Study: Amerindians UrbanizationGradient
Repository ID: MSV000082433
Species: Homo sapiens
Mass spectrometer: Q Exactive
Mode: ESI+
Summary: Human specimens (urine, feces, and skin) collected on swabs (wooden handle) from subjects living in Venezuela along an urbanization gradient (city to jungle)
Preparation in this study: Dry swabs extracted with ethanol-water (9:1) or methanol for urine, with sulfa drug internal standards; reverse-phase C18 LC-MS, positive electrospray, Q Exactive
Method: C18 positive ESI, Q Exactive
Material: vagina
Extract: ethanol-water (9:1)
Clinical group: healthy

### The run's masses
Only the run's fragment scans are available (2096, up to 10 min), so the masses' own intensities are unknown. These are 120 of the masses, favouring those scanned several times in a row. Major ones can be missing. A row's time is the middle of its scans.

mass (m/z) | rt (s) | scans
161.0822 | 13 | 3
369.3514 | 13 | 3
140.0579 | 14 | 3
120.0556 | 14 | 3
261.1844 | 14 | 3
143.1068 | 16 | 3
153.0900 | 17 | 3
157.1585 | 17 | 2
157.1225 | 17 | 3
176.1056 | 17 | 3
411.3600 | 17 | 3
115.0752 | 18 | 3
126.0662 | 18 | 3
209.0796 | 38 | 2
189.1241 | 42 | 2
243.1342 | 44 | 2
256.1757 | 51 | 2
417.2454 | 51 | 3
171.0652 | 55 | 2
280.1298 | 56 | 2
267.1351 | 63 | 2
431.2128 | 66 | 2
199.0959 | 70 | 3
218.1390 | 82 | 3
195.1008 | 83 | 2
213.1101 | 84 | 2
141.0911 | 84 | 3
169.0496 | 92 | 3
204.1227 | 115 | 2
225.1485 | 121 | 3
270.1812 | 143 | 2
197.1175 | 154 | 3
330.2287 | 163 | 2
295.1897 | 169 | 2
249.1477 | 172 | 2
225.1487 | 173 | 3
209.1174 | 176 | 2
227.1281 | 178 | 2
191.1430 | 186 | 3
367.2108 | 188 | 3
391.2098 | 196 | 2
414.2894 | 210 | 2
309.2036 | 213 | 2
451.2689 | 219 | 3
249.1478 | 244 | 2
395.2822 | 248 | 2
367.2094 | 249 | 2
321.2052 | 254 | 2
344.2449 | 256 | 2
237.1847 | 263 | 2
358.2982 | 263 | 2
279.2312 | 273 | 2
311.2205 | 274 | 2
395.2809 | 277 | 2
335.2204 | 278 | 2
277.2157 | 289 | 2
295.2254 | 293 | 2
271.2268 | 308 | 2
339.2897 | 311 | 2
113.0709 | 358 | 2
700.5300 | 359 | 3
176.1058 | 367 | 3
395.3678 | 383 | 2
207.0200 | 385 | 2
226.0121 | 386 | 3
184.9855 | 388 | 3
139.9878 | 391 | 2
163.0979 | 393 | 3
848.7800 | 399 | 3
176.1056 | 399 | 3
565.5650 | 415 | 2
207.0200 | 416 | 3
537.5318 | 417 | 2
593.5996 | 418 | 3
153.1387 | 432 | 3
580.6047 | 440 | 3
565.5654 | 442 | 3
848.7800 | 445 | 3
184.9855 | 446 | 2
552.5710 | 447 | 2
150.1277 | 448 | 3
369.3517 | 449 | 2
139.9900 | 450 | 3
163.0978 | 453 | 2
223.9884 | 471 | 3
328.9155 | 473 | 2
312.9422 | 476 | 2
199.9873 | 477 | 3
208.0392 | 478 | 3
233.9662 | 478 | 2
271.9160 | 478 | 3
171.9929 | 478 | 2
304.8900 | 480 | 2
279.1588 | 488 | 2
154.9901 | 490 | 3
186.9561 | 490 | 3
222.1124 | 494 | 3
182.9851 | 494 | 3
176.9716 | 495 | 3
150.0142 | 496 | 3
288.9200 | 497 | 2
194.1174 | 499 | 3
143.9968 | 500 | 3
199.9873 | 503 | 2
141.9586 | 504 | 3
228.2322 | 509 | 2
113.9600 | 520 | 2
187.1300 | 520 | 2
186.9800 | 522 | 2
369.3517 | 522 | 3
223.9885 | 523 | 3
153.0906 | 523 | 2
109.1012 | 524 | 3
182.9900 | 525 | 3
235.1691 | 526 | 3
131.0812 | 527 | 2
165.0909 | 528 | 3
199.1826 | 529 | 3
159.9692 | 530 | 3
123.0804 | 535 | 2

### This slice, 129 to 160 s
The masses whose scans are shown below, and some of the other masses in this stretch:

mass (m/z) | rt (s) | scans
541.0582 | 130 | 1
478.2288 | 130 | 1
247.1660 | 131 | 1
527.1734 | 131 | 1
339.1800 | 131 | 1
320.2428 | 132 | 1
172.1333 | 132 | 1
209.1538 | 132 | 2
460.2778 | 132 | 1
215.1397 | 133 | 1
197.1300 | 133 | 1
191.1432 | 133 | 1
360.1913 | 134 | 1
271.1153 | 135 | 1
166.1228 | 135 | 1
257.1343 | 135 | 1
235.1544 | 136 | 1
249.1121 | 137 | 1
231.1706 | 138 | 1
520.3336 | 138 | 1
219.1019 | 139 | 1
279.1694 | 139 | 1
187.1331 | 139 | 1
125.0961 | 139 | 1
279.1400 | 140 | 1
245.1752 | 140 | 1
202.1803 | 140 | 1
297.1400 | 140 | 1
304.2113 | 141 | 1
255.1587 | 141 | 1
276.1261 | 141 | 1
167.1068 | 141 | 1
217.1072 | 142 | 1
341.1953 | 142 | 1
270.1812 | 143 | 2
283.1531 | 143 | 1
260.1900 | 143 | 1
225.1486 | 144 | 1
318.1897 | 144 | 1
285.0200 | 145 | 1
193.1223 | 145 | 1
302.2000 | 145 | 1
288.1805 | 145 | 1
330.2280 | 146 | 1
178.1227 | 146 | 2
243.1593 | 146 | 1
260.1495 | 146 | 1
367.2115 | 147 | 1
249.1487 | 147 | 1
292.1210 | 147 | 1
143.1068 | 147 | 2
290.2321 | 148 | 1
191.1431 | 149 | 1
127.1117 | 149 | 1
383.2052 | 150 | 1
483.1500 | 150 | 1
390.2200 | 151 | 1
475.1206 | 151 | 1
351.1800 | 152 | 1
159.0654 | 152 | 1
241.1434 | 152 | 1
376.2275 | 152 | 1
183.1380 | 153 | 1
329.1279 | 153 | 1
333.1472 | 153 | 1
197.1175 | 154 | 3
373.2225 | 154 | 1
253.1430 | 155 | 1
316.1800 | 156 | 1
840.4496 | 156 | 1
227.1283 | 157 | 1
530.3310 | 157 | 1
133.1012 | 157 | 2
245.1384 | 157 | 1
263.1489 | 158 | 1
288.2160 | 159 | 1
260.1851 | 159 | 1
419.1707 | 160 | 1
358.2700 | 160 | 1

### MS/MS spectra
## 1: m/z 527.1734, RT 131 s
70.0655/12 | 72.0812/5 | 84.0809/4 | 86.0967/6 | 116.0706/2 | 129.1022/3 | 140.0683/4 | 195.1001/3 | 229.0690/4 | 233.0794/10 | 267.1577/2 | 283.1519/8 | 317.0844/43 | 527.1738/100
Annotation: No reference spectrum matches. Formula: undetermined. Fragments with one fitting formula: 86.0967 C5H12N+, 84.0809 C5H10N+, 72.0812 C4H10N+, 70.0655 C4H8N+. Often a marker: 70.0655 (proline immonium); isomers are possible.

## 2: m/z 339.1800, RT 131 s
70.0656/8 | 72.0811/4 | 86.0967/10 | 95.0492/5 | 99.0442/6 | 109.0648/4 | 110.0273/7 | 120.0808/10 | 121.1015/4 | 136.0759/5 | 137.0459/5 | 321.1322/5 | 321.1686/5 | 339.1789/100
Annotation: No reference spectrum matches. Candidate ion formulas, none certain: C12H28N4O5P+, score 0.30. Mass differences fit H2O to 321.1686. Fragments with one fitting formula: 120.0808 C8H10N+, 86.0967 C5H12N+, 72.0811 C4H10N+, 70.0656 C4H8N+. Often a marker: 120.0808 (phenylalanine immonium), 86.0967 (leucine or isoleucine immonium), 70.0656 (proline immonium); isomers are possible.

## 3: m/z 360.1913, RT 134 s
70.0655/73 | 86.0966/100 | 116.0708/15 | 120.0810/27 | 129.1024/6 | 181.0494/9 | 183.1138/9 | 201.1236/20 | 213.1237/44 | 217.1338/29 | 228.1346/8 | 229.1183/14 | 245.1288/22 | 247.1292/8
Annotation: Likely Phe-Pro-Pro, NC(Cc1ccccc1)C(=O)N1CCCC1C(=O)N1CCCC1C(=O)O or a close isomer (C19H25N3O4, [M+H]+). Class: Polypeptides.
Fragment ions:
70.0655 = C4H8N+
86.0966 = C5H12N+
116.0708 = C5H10NO2+
120.0810 = C8H10N+
129.1024 = C6H13N2O+
181.0494 = C9H9O4+ loss of C10H17N3
183.1138 = C9H15N2O2+ loss of C10H11NO2
201.1236 = C9H17N2O3+ loss of C10H9NO
213.1237 = C10H17N2O3+ loss of C9H9NO
217.1338 = C13H17N2O+ loss of C6H9NO3
228.1346 = C10H18N3O3+ loss of C9H8O
229.1183 = C10H17N2O4+ loss of C9H9N
245.1288 = C14H17N2O2+ loss of C5H9NO2

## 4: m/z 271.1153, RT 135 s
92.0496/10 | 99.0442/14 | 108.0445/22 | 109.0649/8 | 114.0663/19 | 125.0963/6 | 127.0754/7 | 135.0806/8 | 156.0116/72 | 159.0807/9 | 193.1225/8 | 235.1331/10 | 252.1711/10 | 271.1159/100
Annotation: Ion formula probably C11H20NaO6+. Another ion of the same compound would help confirm this.

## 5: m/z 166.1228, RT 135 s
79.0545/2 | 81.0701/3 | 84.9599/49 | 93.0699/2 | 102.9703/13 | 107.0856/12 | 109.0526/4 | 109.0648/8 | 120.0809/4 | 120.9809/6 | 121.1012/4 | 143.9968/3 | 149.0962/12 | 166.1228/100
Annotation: The ion is C10H16NO+.

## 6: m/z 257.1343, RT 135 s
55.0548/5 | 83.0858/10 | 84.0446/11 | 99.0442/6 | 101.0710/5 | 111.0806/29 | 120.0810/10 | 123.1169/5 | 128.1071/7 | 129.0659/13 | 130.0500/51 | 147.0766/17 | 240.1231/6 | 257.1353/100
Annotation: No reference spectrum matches. Formula: undetermined. Fragments with one fitting formula: 83.0858 C6H11+, 55.0548 C4H7+.

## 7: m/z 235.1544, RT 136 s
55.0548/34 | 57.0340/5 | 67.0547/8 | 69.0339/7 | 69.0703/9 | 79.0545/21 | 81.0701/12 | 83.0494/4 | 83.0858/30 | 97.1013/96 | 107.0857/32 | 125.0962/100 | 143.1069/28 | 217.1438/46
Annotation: Tentatively the lipid MG 8:0;O (C11H22O5, [M+H]+).
Fragment ions:
55.0548 = C4H7+ loss of C7H16O5
57.0340 = C3H5O+ loss of C8H18O4
67.0547 = C5H7+
69.0339 = C4H5O+
69.0703 = C5H9+ loss of C6H14O5
79.0545 = C6H7+
81.0701 = C6H9+
83.0494 = C5H7O+
83.0858 = C6H11+ loss of C5H12O5
97.1013 = C7H13+ loss of C4H10O5
107.0857 = C8H11+
143.1069 = C8H15O2+ loss of C3H8O3
217.1438 = C11H21O4+ loss of H2O

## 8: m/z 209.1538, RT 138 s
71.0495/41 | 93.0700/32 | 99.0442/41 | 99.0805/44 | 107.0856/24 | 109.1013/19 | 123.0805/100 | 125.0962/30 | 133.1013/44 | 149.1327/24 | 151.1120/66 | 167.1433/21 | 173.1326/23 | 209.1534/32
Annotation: Level 4: C13H21O2+.
Fragment ions:
71.0495 = C4H7O+ loss of C9H14O
93.0700 = C7H9+ loss of C6H12O2
99.0442 = C5H7O2+ loss of C8H14
99.0805 = C6H11O+ loss of C7H10O
107.0856 = C8H11+ loss of C5H10O2
109.1013 = C8H13+ loss of C5H8O2
149.1327 = C11H17+ loss of C2H4O2
151.1120 = C10H15O+ loss of C3H6O
167.1433 = C11H19O+ loss of C2H2O
173.1326 = C13H17+ loss of 2 H2O
209.1534 = C13H21O2+ precursor

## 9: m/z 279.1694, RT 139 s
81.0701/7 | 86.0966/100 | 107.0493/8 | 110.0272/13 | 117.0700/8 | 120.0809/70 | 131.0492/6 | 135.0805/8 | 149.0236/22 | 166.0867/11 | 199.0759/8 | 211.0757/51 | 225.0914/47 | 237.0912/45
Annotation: Likely H-Leu-Phe-OH, CC(C)CC(N)C(=O)NC(Cc1ccccc1)C(=O)O or a close isomer (C15H22N2O3, [M+H]+). Class: Carboxylic acids and derivatives.
Fragment ions:
81.0701 = C6H9+ loss of C9H14N2O3
86.0966 = C5H12N+ loss of C10H11NO3
107.0493 = C7H7O+ loss of C8H16N2O2
117.0700 = C9H9+ loss of C6H14N2O3
120.0809 = C8H10N+ loss of C7H13NO3
131.0492 = C9H7O+ loss of C6H16N2O2
135.0805 = C9H11O+ loss of C6H12N2O2
149.0236 = C8H5O3+ loss of C7H18N2
166.0867 = C9H12NO2+ loss of C6H11NO
Structure candidates for C15H22N2O3 [M+H]+, most likely first:
H-Leu-Phe-OH, CC(C)CC(N)C(=O)NC(Cc1ccccc1)C(=O)O: 37%
H-Ile-Phe, CCC(C)C(N)C(=O)NC(Cc1ccccc1)C(=O)O: 3%
other: 60%

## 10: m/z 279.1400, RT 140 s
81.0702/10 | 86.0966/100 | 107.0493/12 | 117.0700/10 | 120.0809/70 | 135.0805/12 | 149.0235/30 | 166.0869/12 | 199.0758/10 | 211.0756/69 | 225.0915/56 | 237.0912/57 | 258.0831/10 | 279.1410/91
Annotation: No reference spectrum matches. Formula: undetermined. Fragments with one fitting formula: 117.0700 C9H9+, 81.0702 C6H9+.

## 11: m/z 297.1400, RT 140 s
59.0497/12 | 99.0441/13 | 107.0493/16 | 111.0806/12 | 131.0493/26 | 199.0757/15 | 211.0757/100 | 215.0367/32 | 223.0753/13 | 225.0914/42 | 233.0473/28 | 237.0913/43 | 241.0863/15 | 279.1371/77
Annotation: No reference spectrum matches. Formula: undetermined. Fragments with one fitting formula: 59.0497 C3H7O+.

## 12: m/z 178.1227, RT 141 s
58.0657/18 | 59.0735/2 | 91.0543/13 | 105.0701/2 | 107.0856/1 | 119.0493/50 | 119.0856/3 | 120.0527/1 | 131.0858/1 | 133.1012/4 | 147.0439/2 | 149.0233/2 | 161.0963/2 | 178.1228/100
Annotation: The ion is C11H16NO+.
Fragment ions:
58.0657 = C3H8N+ loss of C8H8O
91.0543 = C7H7+ loss of C4H9NO
119.0493 = C8H7O+ loss of C3H9N
119.0856 = C9H11+ loss of C2H5NO
161.0963 = C11H13O+ loss of NH3
178.1228 = C11H16NO+ precursor
Structure candidates for C11H16NO [M]+, most likely first:
(2-formylphenyl)methyl-trimethylazanium, C[N+](C)(C)Cc1ccccc1C=O: 16%
trimethyl(phenacyl)azanium, C[N+](C)(C)CC(=O)c1ccccc1: 9%
(3-formylphenyl)methyl-trimethylazanium, C[N+](C)(C)Cc1cccc(C=O)c1: 6%
other: 69%

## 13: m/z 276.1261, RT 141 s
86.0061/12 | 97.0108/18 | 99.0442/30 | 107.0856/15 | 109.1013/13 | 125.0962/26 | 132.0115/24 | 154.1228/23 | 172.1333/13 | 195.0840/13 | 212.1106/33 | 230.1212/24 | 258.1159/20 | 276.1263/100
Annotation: [M+H]+ of C12H21NO4S; best candidate, uncertain: 2-(7-carboxyheptyl)-1,3-thiazolidine-4-carboxylic acid, O=C(O)CCCCCCCC1NC(C(=O)O)CS1. Class: Carboxylic acids and derivatives.
Fragment ions:
86.0061 = C3H4NS+ loss of C9H18O4
97.0108 = C5H5S+ loss of C7H17NO4
99.0442 = C5H7O2+ loss of C7H15NO2S
107.0856 = C8H11+ loss of C4H11NO4S
109.1013 = C8H13+ loss of C4H9NO4S
132.0115 = C4H6NO2S+ loss of C8H16O2
154.1228 = C9H16NO+ loss of C3H6O3S
172.1333 = C9H18NO2+ loss of C3H4O2S
195.0840 = C11H15OS+
212.1106 = C11H18NOS+ loss of CH2O2 + H2O
230.1212 = C11H20NO2S+ loss of CH2O2
258.1159 = C12H20NO3S+ loss of H2O
276.1263 = C12H22NO4S+ precursor
Structure candidates for C12H21NO4S [M+H]+, most likely first:
2-(7-carboxyheptyl)-1,3-thiazolidine-4-carboxylic acid, O=C(O)CCCCCCCC1NC(C(=O)O)CS1: 56%
other: 44%

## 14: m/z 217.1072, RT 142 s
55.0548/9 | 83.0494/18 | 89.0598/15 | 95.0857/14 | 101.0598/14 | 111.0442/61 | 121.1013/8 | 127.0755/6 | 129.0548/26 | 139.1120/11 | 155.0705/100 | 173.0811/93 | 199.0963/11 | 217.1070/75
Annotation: [M+H]+ of C10H16O5; best candidate, uncertain: Lactone G (AA-DEG), O=C1CCCCC(=O)OCCOCCO1.
Fragment ions:
55.0548 = C4H7+ loss of C6H10O5
83.0494 = C5H7O+ loss of C5H10O4
89.0598 = C4H9O2+ loss of C6H8O3
95.0857 = C7H11+ loss of C3H6O5
101.0598 = C5H9O2+ loss of C5H8O3
111.0442 = C6H7O2+ loss of C4H10O3
127.0755 = C7H11O2+ loss of C3H6O3
129.0548 = C6H9O3+ loss of C4H8O2
139.1120 = C9H15O+ loss of CH2O4
155.0705 = C8H11O3+ loss of C2H6O2
173.0811 = C8H13O4+ loss of C2H4O
199.0963 = C10H15O4+ loss of H2O
217.1070 = C10H17O5+ precursor
Structure candidates for C10H16O5 [M+H]+, most likely first:
Lactone G (AA-DEG), O=C1CCCCC(=O)OCCOCCO1: 60%
other: 40%

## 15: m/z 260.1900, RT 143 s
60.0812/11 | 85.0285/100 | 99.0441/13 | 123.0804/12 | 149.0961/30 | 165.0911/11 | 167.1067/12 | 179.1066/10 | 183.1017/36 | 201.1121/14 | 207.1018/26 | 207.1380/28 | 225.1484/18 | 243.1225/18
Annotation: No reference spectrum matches. Formula: undetermined. Fragments with one fitting formula: 60.0812 C3H10N+.

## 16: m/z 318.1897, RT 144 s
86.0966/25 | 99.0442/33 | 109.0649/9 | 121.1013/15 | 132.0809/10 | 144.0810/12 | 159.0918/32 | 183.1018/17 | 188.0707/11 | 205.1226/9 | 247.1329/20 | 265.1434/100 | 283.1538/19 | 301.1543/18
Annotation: Ion formula probably C15H28NO6+. A better scan would help confirm this.
Fragment ions:
99.0442 = C5H7O2+
109.0649 = C7H9O+
183.1018 = C10H15O3+ loss of C5H13NO3
205.1226 = C13H17O2+
247.1329 = C15H19O3+
265.1434 = C15H21O4+ loss of 2 H2O + NH3
283.1538 = C15H23O5+ loss of H2O + NH3

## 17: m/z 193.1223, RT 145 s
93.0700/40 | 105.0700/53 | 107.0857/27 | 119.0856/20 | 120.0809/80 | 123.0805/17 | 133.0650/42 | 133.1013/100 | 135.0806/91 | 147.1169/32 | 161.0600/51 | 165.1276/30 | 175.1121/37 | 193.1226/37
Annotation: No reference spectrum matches. Formula: undetermined. Mass differences fit H2O to 175.1121, CO to 165.1276, CH2O2 to 147.1169. Fragments with one fitting formula: 147.1169 C11H15+, 120.0809 C8H10N+, 119.0856 C9H11+, 107.0857 C8H11+, 105.0700 C8H9+, 93.0700 C7H9+. Often a marker: 120.0809 (phenylalanine immonium); isomers are possible.

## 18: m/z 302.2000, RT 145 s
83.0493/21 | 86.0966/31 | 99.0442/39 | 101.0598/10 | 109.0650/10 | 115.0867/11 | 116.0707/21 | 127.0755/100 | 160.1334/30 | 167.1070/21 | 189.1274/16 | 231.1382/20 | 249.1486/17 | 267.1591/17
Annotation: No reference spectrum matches. Formula: undetermined. Fragments with one fitting formula: 115.0867 C5H11N2O+, 86.0966 C5H12N+. Often a marker: 86.0966 (leucine or isoleucine immonium); isomers are possible.

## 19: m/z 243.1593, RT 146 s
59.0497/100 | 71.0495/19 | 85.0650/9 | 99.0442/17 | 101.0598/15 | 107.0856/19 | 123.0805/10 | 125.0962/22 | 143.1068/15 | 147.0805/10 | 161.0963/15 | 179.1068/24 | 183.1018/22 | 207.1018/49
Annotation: The ion is C13H23O4+.
Fragment ions:
59.0497 = C3H7O+ loss of C10H16O3
71.0495 = C4H7O+ loss of C9H16O3
85.0650 = C5H9O+ loss of C8H14O3
99.0442 = C5H7O2+ loss of C8H16O2
101.0598 = C5H9O2+ loss of C8H14O2
107.0856 = C8H11+ loss of C5H12O4
143.1068 = C8H15O2+ loss of C5H8O2
147.0805 = C10H11O+
161.0963 = C11H13O+
179.1068 = C11H15O2+
183.1018 = C10H15O3+ loss of C3H8O

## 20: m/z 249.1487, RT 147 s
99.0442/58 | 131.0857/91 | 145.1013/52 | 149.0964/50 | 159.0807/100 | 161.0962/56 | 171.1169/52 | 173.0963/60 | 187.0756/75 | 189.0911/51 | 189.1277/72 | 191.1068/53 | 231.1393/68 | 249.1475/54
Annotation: The ion is C15H21O3+.
Fragment ions:
99.0442 = C5H7O2+ loss of C10H14O
131.0857 = C10H11+ loss of C5H10O3
145.1013 = C11H13+ loss of C4H8O3
149.0964 = C10H13O+ loss of C5H8O2
159.0807 = C11H11O+ loss of C4H10O2
161.0962 = C11H13O+ loss of C4H8O2
171.1169 = C13H15+ loss of C2H6O3
173.0963 = C12H13O+ loss of C3H8O2
187.0756 = C12H11O2+
189.0911 = C12H13O2+ loss of C3H8O
189.1277 = C13H17O+ loss of C2H4O2
191.1068 = C12H15O2+ loss of C3H6O
231.1393 = C15H19O2+ loss of H2O
249.1475 = C15H21O3+ precursor

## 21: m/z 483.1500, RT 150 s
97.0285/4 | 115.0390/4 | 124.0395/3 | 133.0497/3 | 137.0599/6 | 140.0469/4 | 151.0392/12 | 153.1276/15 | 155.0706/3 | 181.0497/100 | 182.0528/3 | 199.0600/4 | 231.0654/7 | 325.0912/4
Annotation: Ion C22H27O12+, likely [M+H]+ of C22H26O12; structure open. Class: Tannins.
Fragment ions:
115.0390 = C5H7O3+
137.0599 = C8H9O2+
151.0392 = C8H7O3+
153.1276 = C10H17O+
181.0497 = C9H9O4+
199.0600 = C9H11O5+
231.0654 = C13H11O4+
Structure candidates for C22H26O12 [M+H]+, most likely first:
COc1cc(OC2OC(COC(=O)c3cc(OC)c(O)c(OC)c3)C(O)C(O)C2O)ccc1O: 13%
4-Hydroxy-2-methoxyphenol 1-O-(6-O-syringoyl)glucoside, COc1cc(O)ccc1OC1OC(COC(=O)c2cc(OC)c(O)c(OC)c2)C(O)C(O)C1O: 7%
other: 80%

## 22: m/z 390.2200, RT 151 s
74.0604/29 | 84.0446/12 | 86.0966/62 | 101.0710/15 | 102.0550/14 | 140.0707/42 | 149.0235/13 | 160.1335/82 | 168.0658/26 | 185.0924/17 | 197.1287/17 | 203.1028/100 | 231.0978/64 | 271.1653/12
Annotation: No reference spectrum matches. Formula: undetermined. Fragments with one fitting formula: 102.0550 C4H8NO2+, 101.0710 C4H9N2O+, 86.0966 C5H12N+, 84.0446 C4H6NO+, 74.0604 C3H8NO+. Often a marker: 86.0966 (leucine or isoleucine immonium); isomers are possible.

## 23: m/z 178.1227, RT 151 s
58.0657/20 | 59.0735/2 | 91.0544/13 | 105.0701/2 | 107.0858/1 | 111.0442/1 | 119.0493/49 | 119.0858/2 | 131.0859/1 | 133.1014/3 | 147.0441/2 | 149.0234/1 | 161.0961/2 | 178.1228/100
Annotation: The ion is C11H16NO+.
Fragment ions:
58.0657 = C3H8N+ loss of C8H8O
91.0544 = C7H7+ loss of C4H9NO
119.0493 = C8H7O+ loss of C3H9N
178.1228 = C11H16NO+ precursor
Structure candidates for C11H16NO [M]+, most likely first:
(2-formylphenyl)methyl-trimethylazanium, C[N+](C)(C)Cc1ccccc1C=O: 16%
trimethyl(phenacyl)azanium, C[N+](C)(C)CC(=O)c1ccccc1: 9%
(3-formylphenyl)methyl-trimethylazanium, C[N+](C)(C)Cc1cccc(C=O)c1: 6%
other: 69%

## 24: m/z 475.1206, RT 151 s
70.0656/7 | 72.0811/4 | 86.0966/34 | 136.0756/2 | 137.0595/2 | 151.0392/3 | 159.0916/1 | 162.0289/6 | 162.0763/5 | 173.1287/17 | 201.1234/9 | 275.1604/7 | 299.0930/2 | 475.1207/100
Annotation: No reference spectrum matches. Formula: undetermined. Fragments with one fitting formula: 86.0966 C5H12N+, 72.0811 C4H10N+, 70.0656 C4H8N+. Often a marker: 86.0966 (leucine or isoleucine immonium), 70.0656 (proline immonium); isomers are possible.

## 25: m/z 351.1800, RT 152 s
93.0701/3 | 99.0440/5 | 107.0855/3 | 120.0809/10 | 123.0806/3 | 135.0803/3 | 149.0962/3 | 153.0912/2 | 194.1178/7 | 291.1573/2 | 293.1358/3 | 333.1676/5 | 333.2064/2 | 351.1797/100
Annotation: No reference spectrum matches. Formula: undetermined. Fragments with one fitting formula: 120.0809 C8H10N+, 107.0855 C8H11+, 93.0701 C7H9+. Often a marker: 120.0809 (phenylalanine immonium); isomers are possible.

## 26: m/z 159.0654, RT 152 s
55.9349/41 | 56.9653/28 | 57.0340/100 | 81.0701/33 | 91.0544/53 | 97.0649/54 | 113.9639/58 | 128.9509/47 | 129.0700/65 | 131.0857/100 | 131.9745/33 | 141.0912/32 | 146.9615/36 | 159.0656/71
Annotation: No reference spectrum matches. Formula: undetermined. Fragments with one fitting formula: 91.0544 C7H7+, 81.0701 C6H9+, 57.0340 C3H5O+. Often a marker: 91.0544 (benzyl or tropylium); isomers are possible.

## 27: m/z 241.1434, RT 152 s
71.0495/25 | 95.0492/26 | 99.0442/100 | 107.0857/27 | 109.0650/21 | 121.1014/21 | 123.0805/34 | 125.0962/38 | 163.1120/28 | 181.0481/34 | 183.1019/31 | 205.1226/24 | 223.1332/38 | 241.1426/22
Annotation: Ion C13H21O4+, likely [M+H]+ of C13H20O4; structure open.
Fragment ions:
71.0495 = C4H7O+ loss of C9H14O3
95.0492 = C6H7O+ loss of C7H14O3
99.0442 = C5H7O2+ loss of C8H14O2
107.0857 = C8H11+ loss of C5H10O4
109.0650 = C7H9O+ loss of C6H12O3
163.1120 = C11H15O+ loss of C2H6O3
183.1019 = C10H15O3+ loss of C3H6O
205.1226 = C13H17O2+ loss of 2 H2O
223.1332 = C13H19O3+ loss of H2O
241.1426 = C13H21O4+ precursor

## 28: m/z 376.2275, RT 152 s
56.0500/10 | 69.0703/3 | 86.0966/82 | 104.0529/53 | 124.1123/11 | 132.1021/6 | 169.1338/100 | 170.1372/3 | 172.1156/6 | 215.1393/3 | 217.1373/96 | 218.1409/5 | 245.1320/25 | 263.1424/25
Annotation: Tentatively Met-Leu-Leu, CSCCC(N)C(=O)NC(CC(C)C)C(=O)NC(CC(C)C)C(=O)O or a related isomer (C17H33N3O4S, [M+H]+).
Fragment ions:
56.0500 = C3H6N+
86.0966 = C5H12N+
104.0529 = C4H10NS+
124.1123 = C8H14N+
132.1021 = C6H14NO2+
169.1338 = C9H17N2O+
172.1156 = C9H18NS+
217.1373 = C10H21N2OS+ loss of C7H13NO3
245.1320 = C11H21N2O2S+ loss of C6H13NO2
263.1424 = C11H23N2O3S+ loss of C6H11NO

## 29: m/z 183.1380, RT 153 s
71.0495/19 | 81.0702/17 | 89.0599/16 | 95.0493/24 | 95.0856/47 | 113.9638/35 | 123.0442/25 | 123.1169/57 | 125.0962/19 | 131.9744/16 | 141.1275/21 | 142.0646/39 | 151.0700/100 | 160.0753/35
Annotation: Ion C11H19O2+, likely [M+H]+ of C11H18O2; structure open. Some main peaks are unassigned, so the spectrum may be mixed.

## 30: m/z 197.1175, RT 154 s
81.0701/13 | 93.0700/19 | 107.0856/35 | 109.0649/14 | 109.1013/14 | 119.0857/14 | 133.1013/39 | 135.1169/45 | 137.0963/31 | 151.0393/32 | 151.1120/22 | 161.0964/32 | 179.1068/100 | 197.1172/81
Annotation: Level 3: C11H16O3 | [M+H]+ | Loliolide or isomer | CC1(C)CC(O)CC2(C)OC(=O)C=C12. Compound class: Benzofurans.
Fragment ions:
81.0701 = C6H9+ loss of C5H8O3
93.0700 = C7H9+ loss of C4H8O3
107.0856 = C8H11+ loss of C3H6O3
109.0649 = C7H9O+ loss of C4H8O2
109.1013 = C8H13+ loss of C3H4O3
119.0857 = C9H11+ loss of C2H6O3
135.1169 = C10H15+ loss of CH2O3
137.0963 = C9H13O+ loss of C2H4O2
151.1120 = C10H15O+ loss of CH2O2
161.0964 = C11H13O+ loss of 2 H2O
179.1068 = C11H15O2+ loss of H2O
197.1172 = C11H17O3+ precursor

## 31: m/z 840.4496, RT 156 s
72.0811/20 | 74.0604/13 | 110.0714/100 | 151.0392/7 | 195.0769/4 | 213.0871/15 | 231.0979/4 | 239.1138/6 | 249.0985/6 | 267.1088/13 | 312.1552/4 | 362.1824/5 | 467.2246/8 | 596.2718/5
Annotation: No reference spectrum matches. Formula: undetermined. Fragments with one fitting formula: 74.0604 C3H8NO+, 72.0811 C4H10N+.

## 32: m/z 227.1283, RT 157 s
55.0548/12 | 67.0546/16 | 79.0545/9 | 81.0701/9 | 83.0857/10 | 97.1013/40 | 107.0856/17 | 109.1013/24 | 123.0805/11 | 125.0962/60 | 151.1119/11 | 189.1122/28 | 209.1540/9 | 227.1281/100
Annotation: The ion is C12H19O4+.
Fragment ions:
55.0548 = C4H7+ loss of C8H12O4
67.0546 = C5H7+ loss of C7H12O4
79.0545 = C6H7+ loss of C6H12O4
81.0701 = C6H9+ loss of C6H10O4
83.0857 = C6H11+ loss of C6H8O4
97.1013 = C7H13+ loss of C5H6O4
107.0856 = C8H11+ loss of C4H8O4
109.1013 = C8H13+ loss of C4H6O4
151.1119 = C10H15O+ loss of C2H4O3
189.1122 = C9H17O4+ loss of C3H2
227.1281 = C12H19O4+ precursor

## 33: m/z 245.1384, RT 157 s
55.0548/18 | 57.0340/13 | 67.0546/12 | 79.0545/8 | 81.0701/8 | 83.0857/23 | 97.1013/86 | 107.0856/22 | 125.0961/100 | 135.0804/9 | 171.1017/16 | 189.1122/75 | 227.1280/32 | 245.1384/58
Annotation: The ion is C12H21O5+.
Fragment ions:
55.0548 = C4H7+ loss of C8H14O5
57.0340 = C3H5O+ loss of C9H16O4
67.0546 = C5H7+ loss of C7H14O5
79.0545 = C6H7+ loss of C6H14O5
81.0701 = C6H9+ loss of C6H12O5
83.0857 = C6H11+ loss of C6H10O5
97.1013 = C7H13+ loss of C5H8O5
107.0856 = C8H11+ loss of C4H10O5
135.0804 = C9H11O+
171.1017 = C9H15O3+ loss of C3H6O2
189.1122 = C9H17O4+ loss of C3H4O
227.1280 = C12H19O4+ loss of H2O
245.1384 = C12H21O5+ precursor

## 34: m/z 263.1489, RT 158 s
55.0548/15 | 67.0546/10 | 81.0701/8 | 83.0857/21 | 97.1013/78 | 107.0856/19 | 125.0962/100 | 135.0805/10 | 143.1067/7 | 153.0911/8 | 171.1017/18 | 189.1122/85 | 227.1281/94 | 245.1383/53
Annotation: [M+H]+ of C12H22O6. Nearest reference: MG 9:1;O2; the fit is partial. Belongs to monoacylglycerol.
Fragment ions:
55.0548 = C4H7+
67.0546 = C5H7+ loss of C7H16O6
81.0701 = C6H9+ loss of C6H14O6
83.0857 = C6H11+ loss of C6H12O6
97.1013 = C7H13+ loss of C5H10O6
107.0856 = C8H11+
135.0805 = C9H11O+
143.1067 = C8H15O2+ loss of C4H8O4
153.0911 = C9H13O2+
171.1017 = C9H15O3+ loss of C3H8O3
189.1122 = C9H17O4+ loss of C3H6O2
227.1281 = C12H19O4+ loss of 2 H2O
245.1383 = C12H21O5+ loss of H2O

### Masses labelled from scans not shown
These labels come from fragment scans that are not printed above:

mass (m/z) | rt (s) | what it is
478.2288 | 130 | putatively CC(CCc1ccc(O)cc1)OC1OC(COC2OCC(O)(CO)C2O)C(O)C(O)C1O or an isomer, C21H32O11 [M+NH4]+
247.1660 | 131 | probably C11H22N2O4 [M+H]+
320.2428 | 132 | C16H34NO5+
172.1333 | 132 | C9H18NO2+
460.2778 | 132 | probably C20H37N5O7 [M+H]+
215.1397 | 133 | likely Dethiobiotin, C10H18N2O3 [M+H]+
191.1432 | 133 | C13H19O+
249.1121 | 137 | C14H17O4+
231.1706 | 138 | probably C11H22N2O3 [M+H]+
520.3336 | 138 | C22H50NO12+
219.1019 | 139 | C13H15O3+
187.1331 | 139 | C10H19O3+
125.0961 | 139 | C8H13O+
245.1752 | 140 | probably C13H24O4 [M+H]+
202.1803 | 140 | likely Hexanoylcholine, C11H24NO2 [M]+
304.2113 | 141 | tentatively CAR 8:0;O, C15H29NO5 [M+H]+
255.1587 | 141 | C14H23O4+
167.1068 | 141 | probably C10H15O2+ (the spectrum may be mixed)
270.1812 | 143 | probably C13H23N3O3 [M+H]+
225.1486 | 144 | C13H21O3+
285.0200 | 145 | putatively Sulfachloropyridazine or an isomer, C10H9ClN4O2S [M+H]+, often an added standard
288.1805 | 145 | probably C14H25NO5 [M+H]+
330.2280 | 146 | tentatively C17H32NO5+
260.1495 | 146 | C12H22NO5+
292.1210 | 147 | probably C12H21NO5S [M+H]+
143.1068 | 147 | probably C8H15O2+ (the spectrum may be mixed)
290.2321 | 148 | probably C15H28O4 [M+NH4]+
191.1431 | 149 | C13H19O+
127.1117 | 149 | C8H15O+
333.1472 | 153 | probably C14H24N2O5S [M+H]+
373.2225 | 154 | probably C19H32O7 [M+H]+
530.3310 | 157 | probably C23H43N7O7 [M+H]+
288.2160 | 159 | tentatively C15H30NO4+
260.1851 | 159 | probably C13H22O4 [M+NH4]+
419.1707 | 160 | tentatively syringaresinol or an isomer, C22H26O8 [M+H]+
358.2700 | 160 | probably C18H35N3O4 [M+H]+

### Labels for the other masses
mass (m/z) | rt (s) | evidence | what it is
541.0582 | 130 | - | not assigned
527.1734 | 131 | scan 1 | not assigned
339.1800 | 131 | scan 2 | not assigned
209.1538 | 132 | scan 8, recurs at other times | C13H21O2+ (perhaps background, or a peak's tail)
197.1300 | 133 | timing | probably [M+H-H2O]+ of the molecule that gives 215.1397 (likely Dethiobiotin)
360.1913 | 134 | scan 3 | likely Phe-Pro-Pro or an isomer, C19H25N3O4 [M+H]+
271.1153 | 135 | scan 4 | tentatively C11H20NaO6+
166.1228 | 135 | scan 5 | probably C10H16NO+
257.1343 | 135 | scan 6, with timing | probably [M+Na]+ of the molecule that gives 235.1544 (tentatively MG 8:0;O)
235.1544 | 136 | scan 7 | tentatively MG 8:0;O, C11H22O5 [M+H]+
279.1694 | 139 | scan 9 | likely H-Leu-Phe-OH or an isomer, C15H22N2O3 [M+H]+
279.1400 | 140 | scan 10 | not assigned
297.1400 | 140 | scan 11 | not assigned
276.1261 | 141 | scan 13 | tentatively 2-(7-carboxyheptyl)-1,3-thiazolidine-4-carboxylic acid, C12H21NO4S [M+H]+
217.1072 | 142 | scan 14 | tentatively Lactone G (AA-DEG), C10H16O5 [M+H]+, usually a lab contaminant
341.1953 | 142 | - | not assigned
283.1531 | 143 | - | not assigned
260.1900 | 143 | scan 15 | not assigned
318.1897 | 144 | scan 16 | tentatively C15H28NO6+
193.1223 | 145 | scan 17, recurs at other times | not assigned (perhaps background, or a peak's tail)
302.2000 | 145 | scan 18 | not assigned
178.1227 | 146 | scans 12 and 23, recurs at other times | C11H16NO+ (perhaps background, or a peak's tail)
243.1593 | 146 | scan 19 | C13H23O4+
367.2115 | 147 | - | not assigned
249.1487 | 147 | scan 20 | C15H21O3+
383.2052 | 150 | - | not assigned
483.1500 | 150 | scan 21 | probably C22H26O12 [M+H]+
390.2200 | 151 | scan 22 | not assigned
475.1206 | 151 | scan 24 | not assigned
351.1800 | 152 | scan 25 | not assigned
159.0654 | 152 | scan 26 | not assigned
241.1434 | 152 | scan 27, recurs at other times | probably C13H20O4 [M+H]+ (perhaps background, or a peak's tail)
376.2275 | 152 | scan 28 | tentatively Met-Leu-Leu or an isomer, C17H33N3O4S [M+H]+
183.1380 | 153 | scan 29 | probably C11H18O2 [M+H]+ (the spectrum may be mixed)
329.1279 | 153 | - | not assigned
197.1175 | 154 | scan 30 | tentatively Loliolide or an isomer, C11H16O3 [M+H]+
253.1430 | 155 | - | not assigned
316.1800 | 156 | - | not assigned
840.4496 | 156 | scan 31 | not assigned
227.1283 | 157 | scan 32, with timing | probably [M+H-2H2O]+ of the molecule that gives 263.1489 (tentatively MG 9:1;O2 or an isomer)
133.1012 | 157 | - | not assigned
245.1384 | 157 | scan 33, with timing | probably [M+H-H2O]+ of the molecule that gives 263.1489 (tentatively MG 9:1;O2 or an isomer)
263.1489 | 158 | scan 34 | tentatively MG 9:1;O2 or an isomer, C12H22O6 [M+H]+

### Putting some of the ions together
- At 133 s, 2 masses probably come from one molecule, likely Dethiobiotin (C10H18N2O3): 215.1397 [M+H]+ and 197.1300 [M+H-H2O]+.
- At 136 s, 2 masses probably come from one molecule, tentatively MG 8:0;O (C11H22O5): 235.1544 [M+H]+ and 257.1343 [M+Na]+.
- At 158 s, 3 masses probably come from one molecule, tentatively MG 9:1;O2 or an isomer (C12H22O6): 263.1489 [M+H]+, 245.1384 [M+H-H2O]+ and 227.1283 [M+H-2H2O]+.